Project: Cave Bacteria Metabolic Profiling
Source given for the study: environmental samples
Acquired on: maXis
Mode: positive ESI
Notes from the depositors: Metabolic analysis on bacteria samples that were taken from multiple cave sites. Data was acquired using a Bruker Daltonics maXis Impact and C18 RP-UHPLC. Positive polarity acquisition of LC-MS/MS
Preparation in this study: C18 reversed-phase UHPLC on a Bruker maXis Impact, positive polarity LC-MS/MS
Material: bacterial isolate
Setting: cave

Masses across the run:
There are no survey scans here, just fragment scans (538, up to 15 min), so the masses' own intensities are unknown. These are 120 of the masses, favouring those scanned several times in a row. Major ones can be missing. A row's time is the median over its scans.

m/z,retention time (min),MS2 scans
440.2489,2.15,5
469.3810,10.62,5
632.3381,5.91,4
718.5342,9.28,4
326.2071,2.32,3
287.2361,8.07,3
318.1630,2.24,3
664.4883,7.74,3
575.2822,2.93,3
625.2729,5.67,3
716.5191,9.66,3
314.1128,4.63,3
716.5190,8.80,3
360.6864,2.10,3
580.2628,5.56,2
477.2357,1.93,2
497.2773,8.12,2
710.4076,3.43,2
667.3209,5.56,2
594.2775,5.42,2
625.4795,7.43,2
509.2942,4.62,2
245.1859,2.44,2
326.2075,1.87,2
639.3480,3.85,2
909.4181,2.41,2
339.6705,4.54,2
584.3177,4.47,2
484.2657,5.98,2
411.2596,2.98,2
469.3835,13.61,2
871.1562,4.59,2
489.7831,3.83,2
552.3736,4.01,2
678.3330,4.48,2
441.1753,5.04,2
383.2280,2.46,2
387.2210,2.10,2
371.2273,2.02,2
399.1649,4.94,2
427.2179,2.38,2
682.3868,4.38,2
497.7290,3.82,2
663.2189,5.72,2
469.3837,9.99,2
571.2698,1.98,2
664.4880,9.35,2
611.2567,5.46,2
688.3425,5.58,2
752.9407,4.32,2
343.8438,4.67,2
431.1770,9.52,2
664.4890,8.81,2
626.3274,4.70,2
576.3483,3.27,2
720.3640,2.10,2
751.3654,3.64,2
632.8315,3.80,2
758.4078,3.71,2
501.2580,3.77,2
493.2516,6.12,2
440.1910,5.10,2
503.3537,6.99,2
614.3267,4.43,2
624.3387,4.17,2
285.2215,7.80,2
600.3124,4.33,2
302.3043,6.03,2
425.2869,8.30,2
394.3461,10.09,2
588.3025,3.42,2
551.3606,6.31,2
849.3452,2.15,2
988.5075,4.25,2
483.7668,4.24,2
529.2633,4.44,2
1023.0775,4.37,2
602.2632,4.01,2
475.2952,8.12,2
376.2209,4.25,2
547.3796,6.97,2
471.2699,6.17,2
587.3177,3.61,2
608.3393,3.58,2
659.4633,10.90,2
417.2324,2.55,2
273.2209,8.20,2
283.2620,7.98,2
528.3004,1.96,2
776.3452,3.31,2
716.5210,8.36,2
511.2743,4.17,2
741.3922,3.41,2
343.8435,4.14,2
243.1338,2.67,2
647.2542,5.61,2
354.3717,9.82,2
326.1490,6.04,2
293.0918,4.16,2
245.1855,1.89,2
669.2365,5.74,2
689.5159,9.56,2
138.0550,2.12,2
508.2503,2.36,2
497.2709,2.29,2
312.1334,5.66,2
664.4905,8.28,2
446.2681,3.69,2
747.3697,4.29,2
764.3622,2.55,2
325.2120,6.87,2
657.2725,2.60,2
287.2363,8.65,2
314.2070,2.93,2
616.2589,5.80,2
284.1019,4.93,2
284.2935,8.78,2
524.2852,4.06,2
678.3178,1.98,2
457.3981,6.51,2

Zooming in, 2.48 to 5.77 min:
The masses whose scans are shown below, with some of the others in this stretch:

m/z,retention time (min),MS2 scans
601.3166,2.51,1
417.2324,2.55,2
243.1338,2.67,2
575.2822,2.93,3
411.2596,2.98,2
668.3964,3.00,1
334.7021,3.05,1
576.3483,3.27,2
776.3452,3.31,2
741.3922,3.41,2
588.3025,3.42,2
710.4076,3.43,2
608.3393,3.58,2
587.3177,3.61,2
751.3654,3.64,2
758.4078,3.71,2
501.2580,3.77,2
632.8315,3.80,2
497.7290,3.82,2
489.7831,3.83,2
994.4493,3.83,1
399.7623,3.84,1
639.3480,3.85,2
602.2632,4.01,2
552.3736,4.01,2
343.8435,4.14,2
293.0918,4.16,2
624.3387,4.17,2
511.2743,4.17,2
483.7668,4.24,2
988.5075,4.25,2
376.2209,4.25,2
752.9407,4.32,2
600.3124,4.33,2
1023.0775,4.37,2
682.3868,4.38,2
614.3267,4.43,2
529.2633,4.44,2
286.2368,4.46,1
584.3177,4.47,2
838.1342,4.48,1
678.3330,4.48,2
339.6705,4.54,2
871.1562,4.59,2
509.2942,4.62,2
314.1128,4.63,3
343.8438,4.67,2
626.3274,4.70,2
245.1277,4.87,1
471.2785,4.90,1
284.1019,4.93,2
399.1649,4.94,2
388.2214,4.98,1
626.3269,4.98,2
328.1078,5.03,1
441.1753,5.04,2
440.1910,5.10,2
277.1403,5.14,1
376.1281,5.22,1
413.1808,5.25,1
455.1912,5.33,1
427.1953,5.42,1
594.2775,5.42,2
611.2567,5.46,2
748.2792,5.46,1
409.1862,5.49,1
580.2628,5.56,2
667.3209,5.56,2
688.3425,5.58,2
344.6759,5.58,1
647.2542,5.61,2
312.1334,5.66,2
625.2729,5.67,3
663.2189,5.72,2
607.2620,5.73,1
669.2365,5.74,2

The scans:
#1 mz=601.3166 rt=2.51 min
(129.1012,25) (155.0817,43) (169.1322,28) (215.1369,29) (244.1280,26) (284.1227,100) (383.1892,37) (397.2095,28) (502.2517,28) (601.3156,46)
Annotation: Best ion formula, uncertain: C26H45N6O10+. This ion alone may not settle the call. (p = 0.53).
Peak assignments:
129.1012: C6H13N2O+
155.0817: C7H11N2O2+
502.2517: C21H36N5O9+ (loss of C5H9NO)
601.3156: C26H45N6O10+ precursor

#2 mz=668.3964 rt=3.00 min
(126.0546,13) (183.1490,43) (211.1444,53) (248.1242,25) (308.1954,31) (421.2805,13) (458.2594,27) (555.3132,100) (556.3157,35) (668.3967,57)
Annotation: Tentatively CCC(C)C(N)C(=O)N1CCCC1C(=O)N1CCCC1C(=O)NC(CC(C)C)C(=O)NC(C(=O)NC(CCC(N)=O)C(=O)O)C(C)O or a related isomer (C31H53N7O9, [M+H]+). (p = 0.52). Class: Polypeptides.
Peak assignments:
126.0546: C6H8NO2+
183.1490: C10H19N2O+
211.1444: C11H19N2O2+
668.3967: C31H54N7O9+ precursor
Chance of each structure for C31H53N7O9 [M+H]+:
CCC(C)C(N)C(=O)N1CCCC1C(=O)N1CCCC1C(=O)NC(CC(C)C)C(=O)NC(C(=O)NC(CCC(N)=O)C(=O)O)C(C)O: 0.37
CCC(C)C(N)C(=O)N1CCCC1C(=O)N1CCCC1C(=O)NC(C(=O)NC(C(=O)NC(CCC(N)=O)C(=O)O)C(C)O)C(C)CC (in silico): 0.03
something else: 0.60

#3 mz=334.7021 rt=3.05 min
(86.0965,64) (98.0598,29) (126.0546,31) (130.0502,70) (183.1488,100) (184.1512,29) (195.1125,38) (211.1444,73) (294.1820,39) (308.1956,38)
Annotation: Low-mass fragments fit 86.0965 C5H12N+. Commonly read as 86.0965 (leucine or isoleucine immonium), though other structures fit.

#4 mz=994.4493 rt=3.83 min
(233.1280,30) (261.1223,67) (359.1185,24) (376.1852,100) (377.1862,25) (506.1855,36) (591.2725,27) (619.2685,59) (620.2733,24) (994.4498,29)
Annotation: Best ion formula, uncertain: C47H64N9O15+. (p = 0.61)

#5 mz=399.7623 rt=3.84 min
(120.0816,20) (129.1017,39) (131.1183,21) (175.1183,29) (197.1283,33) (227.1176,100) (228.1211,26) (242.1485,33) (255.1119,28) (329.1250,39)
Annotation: Unknown.

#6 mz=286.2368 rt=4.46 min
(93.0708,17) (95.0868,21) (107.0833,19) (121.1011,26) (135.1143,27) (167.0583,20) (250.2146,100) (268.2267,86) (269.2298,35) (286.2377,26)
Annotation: Best ion formula, uncertain: C16H32NO3+. (p = 0.79).
Peak assignments:
93.0708: C7H9+
95.0868: C7H11+
121.1011: C9H13+
250.2146: C16H28NO+ (loss of 2 H2O)
268.2267: C16H30NO2+ (loss of H2O)
286.2377: C16H32NO3+ precursor

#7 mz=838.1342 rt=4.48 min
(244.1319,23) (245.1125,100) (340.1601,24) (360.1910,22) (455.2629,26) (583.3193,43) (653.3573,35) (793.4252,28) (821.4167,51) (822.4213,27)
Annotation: Not annotated.

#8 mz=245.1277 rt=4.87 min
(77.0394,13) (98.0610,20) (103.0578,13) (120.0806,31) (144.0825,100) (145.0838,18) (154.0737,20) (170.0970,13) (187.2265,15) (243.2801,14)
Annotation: Ion C14H17N2O2+, likely [M+H]+ of C14H16N2O2; structure open. (p = 0.72).
Peak assignments:
77.0394: C6H5+
98.0610: C5H8NO+
120.0806: C8H10N+
144.0825: C10H10N+
170.0970: C12H12N+ (loss of C2H5NO2)

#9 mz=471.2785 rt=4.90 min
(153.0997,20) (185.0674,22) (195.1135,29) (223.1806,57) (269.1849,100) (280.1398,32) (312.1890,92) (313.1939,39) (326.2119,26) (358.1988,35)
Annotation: No confident match or formula.

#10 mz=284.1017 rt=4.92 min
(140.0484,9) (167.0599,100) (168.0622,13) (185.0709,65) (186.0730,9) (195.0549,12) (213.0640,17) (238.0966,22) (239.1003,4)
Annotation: Tentatively 2-(9H-pyrido[3,4-b]indole-3-carbonylamino)propanoic acid, CC(NC(=O)c1cc2c(cn1)[nH]c1ccccc12)C(=O)O (C15H13N3O3, [M+H]+). (p = 0.51). Class: Indoles and derivatives.
Peak assignments:
140.0484: C10H6N+
167.0599: C11H7N2+
185.0709: C11H9N2O+ (loss of C4H5NO2)
195.0549: C12H7N2O+ (loss of C3H7NO2)
213.0640: C12H9N2O2+ (loss of C3H5NO)
238.0966: C14H12N3O+ (loss of CH2O2)
Chance of each structure for C15H13N3O3 [M+H]+:
2-(9H-pyrido[3,4-b]indole-3-carbonylamino)propanoic acid, CC(NC(=O)c1cc2c(cn1)[nH]c1ccccc12)C(=O)O: 0.51
CC(NC(=O)c1nccc2c1[nH]c1ccccc12)C(=O)O (in silico): 0.08
something else: 0.41

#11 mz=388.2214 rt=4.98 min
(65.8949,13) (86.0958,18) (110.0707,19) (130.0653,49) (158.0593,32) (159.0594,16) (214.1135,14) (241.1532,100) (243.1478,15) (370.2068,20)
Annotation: Best ion formula, uncertain: C21H30N3O4+. A better scan would help confirm this. (p = 0.75).
Peak assignments:
86.0958: C5H12N+
110.0707: C5H8N3+
130.0653: C9H8N+
158.0593: C10H8NO+
241.1532: C12H21N2O3+
243.1478: C15H19N2O+

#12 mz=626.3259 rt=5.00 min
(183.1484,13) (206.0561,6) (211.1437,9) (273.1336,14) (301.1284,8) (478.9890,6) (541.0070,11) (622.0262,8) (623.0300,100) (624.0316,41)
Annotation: Ion C31H44N7O7+, likely [M+H]+ of C31H43N7O7; structure open. Some main peaks are unassigned, so the spectrum may be mixed.

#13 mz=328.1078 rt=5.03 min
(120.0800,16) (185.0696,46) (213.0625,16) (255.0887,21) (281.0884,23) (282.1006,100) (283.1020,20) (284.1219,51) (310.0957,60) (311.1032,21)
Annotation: Ion C20H14N3O2+, likely [M+H]+ of C20H13N3O2; structure open. (p = 0.79).
Peak assignments:
185.0696: C11H9N2O+
282.1006: C19H12N3+ (loss of CH2O2)
310.0957: C20H12N3O+ (loss of H2O)
Chance of each structure for C20H13N3O2 [M+H]+:
1-(1H-indol-3-yl)-9H-pyrido[3,4-b]indole-3-carboxylic acid, O=C(O)c1cc2c([nH]c3ccccc32)c(-c2c[nH]c3ccccc23)n1: 0.45
Bisindolylmaleimide, O=C1N=C(O)C(c2c[nH]c3ccccc23)=C1c1c[nH]c2ccccc12: 0.03
something else: 0.52

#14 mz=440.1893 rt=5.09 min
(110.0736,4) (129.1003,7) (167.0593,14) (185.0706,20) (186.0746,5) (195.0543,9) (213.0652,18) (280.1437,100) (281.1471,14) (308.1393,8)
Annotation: Ion C22H26N5O5+, likely [M+H]+ of C22H25N5O5; structure open. (p = 0.76).
Peak assignments:
167.0593: C11H7N2+
185.0706: C11H9N2O+
195.0543: C12H7N2O+
213.0652: C12H9N2O2+
308.1393: C18H18N3O2+
Chance of each structure for C22H25N5O5 [M+H]+:
CC(C)CC(NC(=O)c1cc2c(cn1)[nH]c1ccccc12)C(=O)NC(CC(N)=O)C(=O)O (in silico): 0.18
something else: 0.82

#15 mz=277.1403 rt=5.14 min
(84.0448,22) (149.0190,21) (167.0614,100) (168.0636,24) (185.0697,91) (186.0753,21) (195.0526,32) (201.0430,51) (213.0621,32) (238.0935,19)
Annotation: Best ion formula, uncertain: C14H22NaO4+. This ion alone may not settle the call. Some main peaks are unassigned, so the spectrum may be mixed.

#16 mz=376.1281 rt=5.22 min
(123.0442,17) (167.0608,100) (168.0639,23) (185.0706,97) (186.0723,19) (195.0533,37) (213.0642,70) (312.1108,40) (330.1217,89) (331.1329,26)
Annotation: Best ion formula, uncertain: C21H18N3O4+. (p = 0.54).
Peak assignments:
123.0442: C7H7O2+
167.0608: C11H7N2+
185.0706: C11H9N2O+
213.0642: C12H9N2O2+
330.1217: C20H16N3O2+ (loss of CH2O2)
Chance of each structure for C21H17N3O4 [M+H]+:
O=C(NC(Cc1ccc(O)cc1)C(=O)O)c1cc2c(cn1)[nH]c1ccccc12: 0.15
CCOc1ccccc1-n1c(O)c(C=C2C=Nc3ccccc32)c(=O)[nH]c1=O: 0.05
something else: 0.80

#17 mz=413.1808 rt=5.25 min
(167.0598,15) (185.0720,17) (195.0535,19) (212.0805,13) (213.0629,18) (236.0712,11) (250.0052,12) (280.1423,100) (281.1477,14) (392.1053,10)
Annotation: Ion C21H25N4O5+, likely [M+H]+ of C21H24N4O5; structure open. A better scan would help confirm this. (p = 0.73).
Peak assignments:
167.0598: C11H7N2+
185.0720: C11H9N2O+
212.0805: C12H10N3O+
213.0629: C7H9N4O4+
236.0712: C15H10NO2+

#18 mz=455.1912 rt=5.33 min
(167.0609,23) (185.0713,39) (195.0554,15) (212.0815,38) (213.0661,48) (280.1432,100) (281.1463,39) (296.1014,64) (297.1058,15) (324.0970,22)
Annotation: Best ion formula, uncertain: C23H27N4O6+. (p = 0.53).
Peak assignments:
167.0609: C11H7N2+
185.0713: C11H9N2O+
195.0554: C12H7N2O+
212.0815: C12H10N3O+
213.0661: C12H9N2O2+
280.1432: C17H18N3O+
296.1014: C16H14N3O3+
324.0970: C17H14N3O4+

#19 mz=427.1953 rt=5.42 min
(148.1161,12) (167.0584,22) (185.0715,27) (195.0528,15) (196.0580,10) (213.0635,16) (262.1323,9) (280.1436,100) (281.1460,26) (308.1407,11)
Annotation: Ion C22H27N4O5+, likely [M+H]+ of C22H26N4O5; structure open. (p = 0.86). Class: Carboxylic acids and derivatives. A better scan would help confirm this.
Peak assignments:
185.0715: C11H9N2O+
262.1323: C17H16N3+
280.1436: C17H18N3O+
308.1407: C18H18N3O2+
Chance of each structure for C22H26N4O5 [M+H]+:
CC(C)CC(NC(=O)c1cc2c(cn1)[nH]c1ccccc12)C(=O)NC(C(=O)O)C(C)O: 0.28
CCC(C)C(NC(=O)c1cc2c(cn1)[nH]c1ccccc12)C(=O)NC(C(=O)O)C(C)O: 0.24
something else: 0.48

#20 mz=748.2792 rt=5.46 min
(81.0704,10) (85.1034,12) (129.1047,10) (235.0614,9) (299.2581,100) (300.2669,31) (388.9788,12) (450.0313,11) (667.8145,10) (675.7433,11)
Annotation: Low-mass fragments fit 81.0704 C6H9+. Formula candidates: C36H46NO16+, score 0.10.

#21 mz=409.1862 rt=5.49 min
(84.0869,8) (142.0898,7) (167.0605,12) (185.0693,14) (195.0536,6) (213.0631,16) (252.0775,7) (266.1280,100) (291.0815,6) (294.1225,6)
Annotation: Tentatively CC(C)C(NC(=O)c1cc2c(cn1)[nH]c1ccccc12)C(=O)N1CCCC1C(=O)O or a related isomer (C22H24N4O4, [M+H]+). A better scan would help confirm this. (p = 0.56).
Peak assignments:
167.0605: C11H7N2+
185.0693: C11H9N2O+
213.0631: C7H9N4O4+
252.0775: C14H10N3O2+
266.1280: C16H16N3O+
294.1225: C17H16N3O2+

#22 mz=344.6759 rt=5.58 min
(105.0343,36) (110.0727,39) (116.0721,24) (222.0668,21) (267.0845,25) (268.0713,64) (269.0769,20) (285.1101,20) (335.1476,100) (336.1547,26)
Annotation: Low-mass fragments fit 116.0721 C5H10NO2+.

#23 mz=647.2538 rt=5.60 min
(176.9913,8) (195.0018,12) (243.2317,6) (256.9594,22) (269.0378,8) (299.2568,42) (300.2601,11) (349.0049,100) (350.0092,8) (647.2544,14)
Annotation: Ion C24H50NaO14P2+, likely [M+Na]+ of C24H50O14P2; structure open.

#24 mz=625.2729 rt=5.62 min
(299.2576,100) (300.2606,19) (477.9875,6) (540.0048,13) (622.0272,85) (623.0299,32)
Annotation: Elutes with scan 23, and the two masses fit one molecule, C24H50O14P2, as [M+Na]+ there and [M+H]+ here. So this ion is probably C24H51O14P2+.

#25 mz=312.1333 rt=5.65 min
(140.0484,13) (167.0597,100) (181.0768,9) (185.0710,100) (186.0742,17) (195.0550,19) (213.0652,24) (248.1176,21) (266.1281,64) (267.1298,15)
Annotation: Tentatively CC(C)C(NC(=O)c1cc2c(cn1)[nH]c1ccccc12)C(=O)O (C17H17N3O3, [M+H]+). (p = 0.58).
Peak assignments:
140.0484: C10H6N+
167.0597: C11H7N2+
181.0768: C12H9N2+
185.0710: C11H9N2O+
195.0550: C12H7N2O+
213.0652: C12H9N2O2+ (loss of C5H9NO)
248.1176: C16H14N3+ (loss of CH2O2 + H2O)
266.1281: C16H16N3O+ (loss of CH2O2)
Chance of each structure for C17H17N3O3 [M+H]+:
CC(C)C(NC(=O)c1cc2c(cn1)[nH]c1ccccc12)C(=O)O: 0.58
CC(C)C(NC(=O)c1nccc2c1[nH]c1ccccc12)C(=O)O (in silico): 0.05
something else: 0.37

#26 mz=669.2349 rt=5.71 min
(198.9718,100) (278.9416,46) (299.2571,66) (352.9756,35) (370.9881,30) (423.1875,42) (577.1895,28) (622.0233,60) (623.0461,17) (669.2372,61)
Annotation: No confident match or formula.

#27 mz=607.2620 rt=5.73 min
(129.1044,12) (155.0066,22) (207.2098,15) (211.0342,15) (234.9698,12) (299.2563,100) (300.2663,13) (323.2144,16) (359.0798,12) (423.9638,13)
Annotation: Best ion formula, uncertain: C24H49O13P2+. This ion alone may not settle the call. (p = 0.72).
Peak assignments:
207.2098: C15H27+
299.2563: C18H35O3+

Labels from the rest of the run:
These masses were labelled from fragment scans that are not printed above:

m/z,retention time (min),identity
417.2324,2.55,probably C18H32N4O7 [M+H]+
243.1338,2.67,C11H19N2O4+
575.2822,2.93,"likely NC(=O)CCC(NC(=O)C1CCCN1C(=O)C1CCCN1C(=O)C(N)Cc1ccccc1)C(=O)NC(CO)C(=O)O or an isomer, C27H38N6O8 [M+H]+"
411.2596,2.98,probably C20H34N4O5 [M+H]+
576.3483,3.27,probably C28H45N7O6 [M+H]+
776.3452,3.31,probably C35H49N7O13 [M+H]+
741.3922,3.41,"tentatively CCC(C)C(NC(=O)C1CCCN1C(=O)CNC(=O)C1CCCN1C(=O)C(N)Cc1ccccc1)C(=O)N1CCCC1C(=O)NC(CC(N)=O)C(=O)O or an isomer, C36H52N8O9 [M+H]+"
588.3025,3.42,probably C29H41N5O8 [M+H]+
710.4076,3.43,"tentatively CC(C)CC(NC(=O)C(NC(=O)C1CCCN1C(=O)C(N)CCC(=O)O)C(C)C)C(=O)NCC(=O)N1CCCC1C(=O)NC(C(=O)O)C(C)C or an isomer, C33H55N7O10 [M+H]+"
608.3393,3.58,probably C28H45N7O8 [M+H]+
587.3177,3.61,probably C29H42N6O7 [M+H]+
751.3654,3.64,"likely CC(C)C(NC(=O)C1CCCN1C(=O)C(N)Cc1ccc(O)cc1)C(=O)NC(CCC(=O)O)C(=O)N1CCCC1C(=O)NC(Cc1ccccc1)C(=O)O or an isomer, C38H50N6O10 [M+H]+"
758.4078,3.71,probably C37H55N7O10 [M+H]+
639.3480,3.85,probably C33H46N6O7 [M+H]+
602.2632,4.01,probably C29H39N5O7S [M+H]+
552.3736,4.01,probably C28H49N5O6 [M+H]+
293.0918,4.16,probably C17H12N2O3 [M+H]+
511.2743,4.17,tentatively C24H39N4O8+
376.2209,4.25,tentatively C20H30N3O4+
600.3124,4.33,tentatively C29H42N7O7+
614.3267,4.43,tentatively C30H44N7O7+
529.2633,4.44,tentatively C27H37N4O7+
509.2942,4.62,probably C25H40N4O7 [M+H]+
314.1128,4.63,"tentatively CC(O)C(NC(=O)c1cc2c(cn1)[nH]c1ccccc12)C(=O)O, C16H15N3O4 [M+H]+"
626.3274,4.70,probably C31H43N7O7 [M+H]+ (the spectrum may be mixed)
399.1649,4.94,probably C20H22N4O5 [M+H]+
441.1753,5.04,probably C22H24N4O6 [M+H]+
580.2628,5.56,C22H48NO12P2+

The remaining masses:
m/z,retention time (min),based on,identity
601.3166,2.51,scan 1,tentatively C26H45N6O10+
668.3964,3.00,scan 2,"tentatively CCC(C)C(N)C(=O)N1CCCC1C(=O)N1CCCC1C(=O)NC(CC(C)C)C(=O)NC(C(=O)NC(CCC(N)=O)C(=O)O)C(C)O or an isomer, C31H53N7O9 [M+H]+"
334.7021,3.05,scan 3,not assigned
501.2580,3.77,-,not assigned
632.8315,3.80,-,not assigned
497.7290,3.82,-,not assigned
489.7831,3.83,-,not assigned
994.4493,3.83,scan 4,tentatively C47H64N9O15+
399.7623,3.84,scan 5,not assigned
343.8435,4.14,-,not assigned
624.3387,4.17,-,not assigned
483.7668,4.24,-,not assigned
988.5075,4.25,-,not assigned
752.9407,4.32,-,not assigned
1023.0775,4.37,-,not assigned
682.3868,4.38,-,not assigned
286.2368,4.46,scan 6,tentatively C16H32NO3+
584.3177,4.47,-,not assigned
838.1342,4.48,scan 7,not assigned
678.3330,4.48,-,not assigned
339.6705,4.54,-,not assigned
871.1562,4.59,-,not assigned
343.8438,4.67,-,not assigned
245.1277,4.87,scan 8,probably C14H16N2O2 [M+H]+
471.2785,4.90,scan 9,not assigned
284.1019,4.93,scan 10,"tentatively 2-(9H-pyrido[3,4-b]indole-3-carbonylamino)propanoic acid, C15H13N3O3 [M+H]+"
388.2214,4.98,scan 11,tentatively C21H30N3O4+
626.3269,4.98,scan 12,probably C31H43N7O7 [M+H]+ (the spectrum may be mixed)
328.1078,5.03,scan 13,probably C20H13N3O2 [M+H]+
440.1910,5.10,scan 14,probably C22H25N5O5 [M+H]+
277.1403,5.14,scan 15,tentatively C14H22NaO4+ (the spectrum may be mixed)
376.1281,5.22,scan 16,tentatively C21H18N3O4+
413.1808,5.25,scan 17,probably C21H24N4O5 [M+H]+
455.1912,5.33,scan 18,tentatively C23H27N4O6+
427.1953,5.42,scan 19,probably C22H26N4O5 [M+H]+
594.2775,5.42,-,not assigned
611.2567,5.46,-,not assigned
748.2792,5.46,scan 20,not assigned
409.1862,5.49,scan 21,"tentatively CC(C)C(NC(=O)c1cc2c(cn1)[nH]c1ccccc12)C(=O)N1CCCC1C(=O)O or an isomer, C22H24N4O4 [M+H]+"
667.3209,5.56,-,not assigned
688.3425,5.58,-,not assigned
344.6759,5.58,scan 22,not assigned
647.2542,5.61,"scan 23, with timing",probably [M+Na]+ of the molecule that gives 625.2729 (C24H50O14P2)
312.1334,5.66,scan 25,"tentatively CC(C)C(NC(=O)c1cc2c(cn1)[nH]c1ccccc12)C(=O)O, C17H17N3O3 [M+H]+"
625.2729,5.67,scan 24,probably C24H50O14P2 [M+H]+ (the spectrum may be mixed)
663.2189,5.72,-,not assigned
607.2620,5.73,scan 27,tentatively C24H49O13P2+
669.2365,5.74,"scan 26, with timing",probably [M+2Na-H]+ of the molecule that gives 625.2729 (C24H50O14P2)

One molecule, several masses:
- At 5.67 min, 3 masses probably come from one molecule, C24H50O14P2: 625.2729 [M+H]+, 647.2542 [M+Na]+ and 669.2365 [M+2Na-H]+.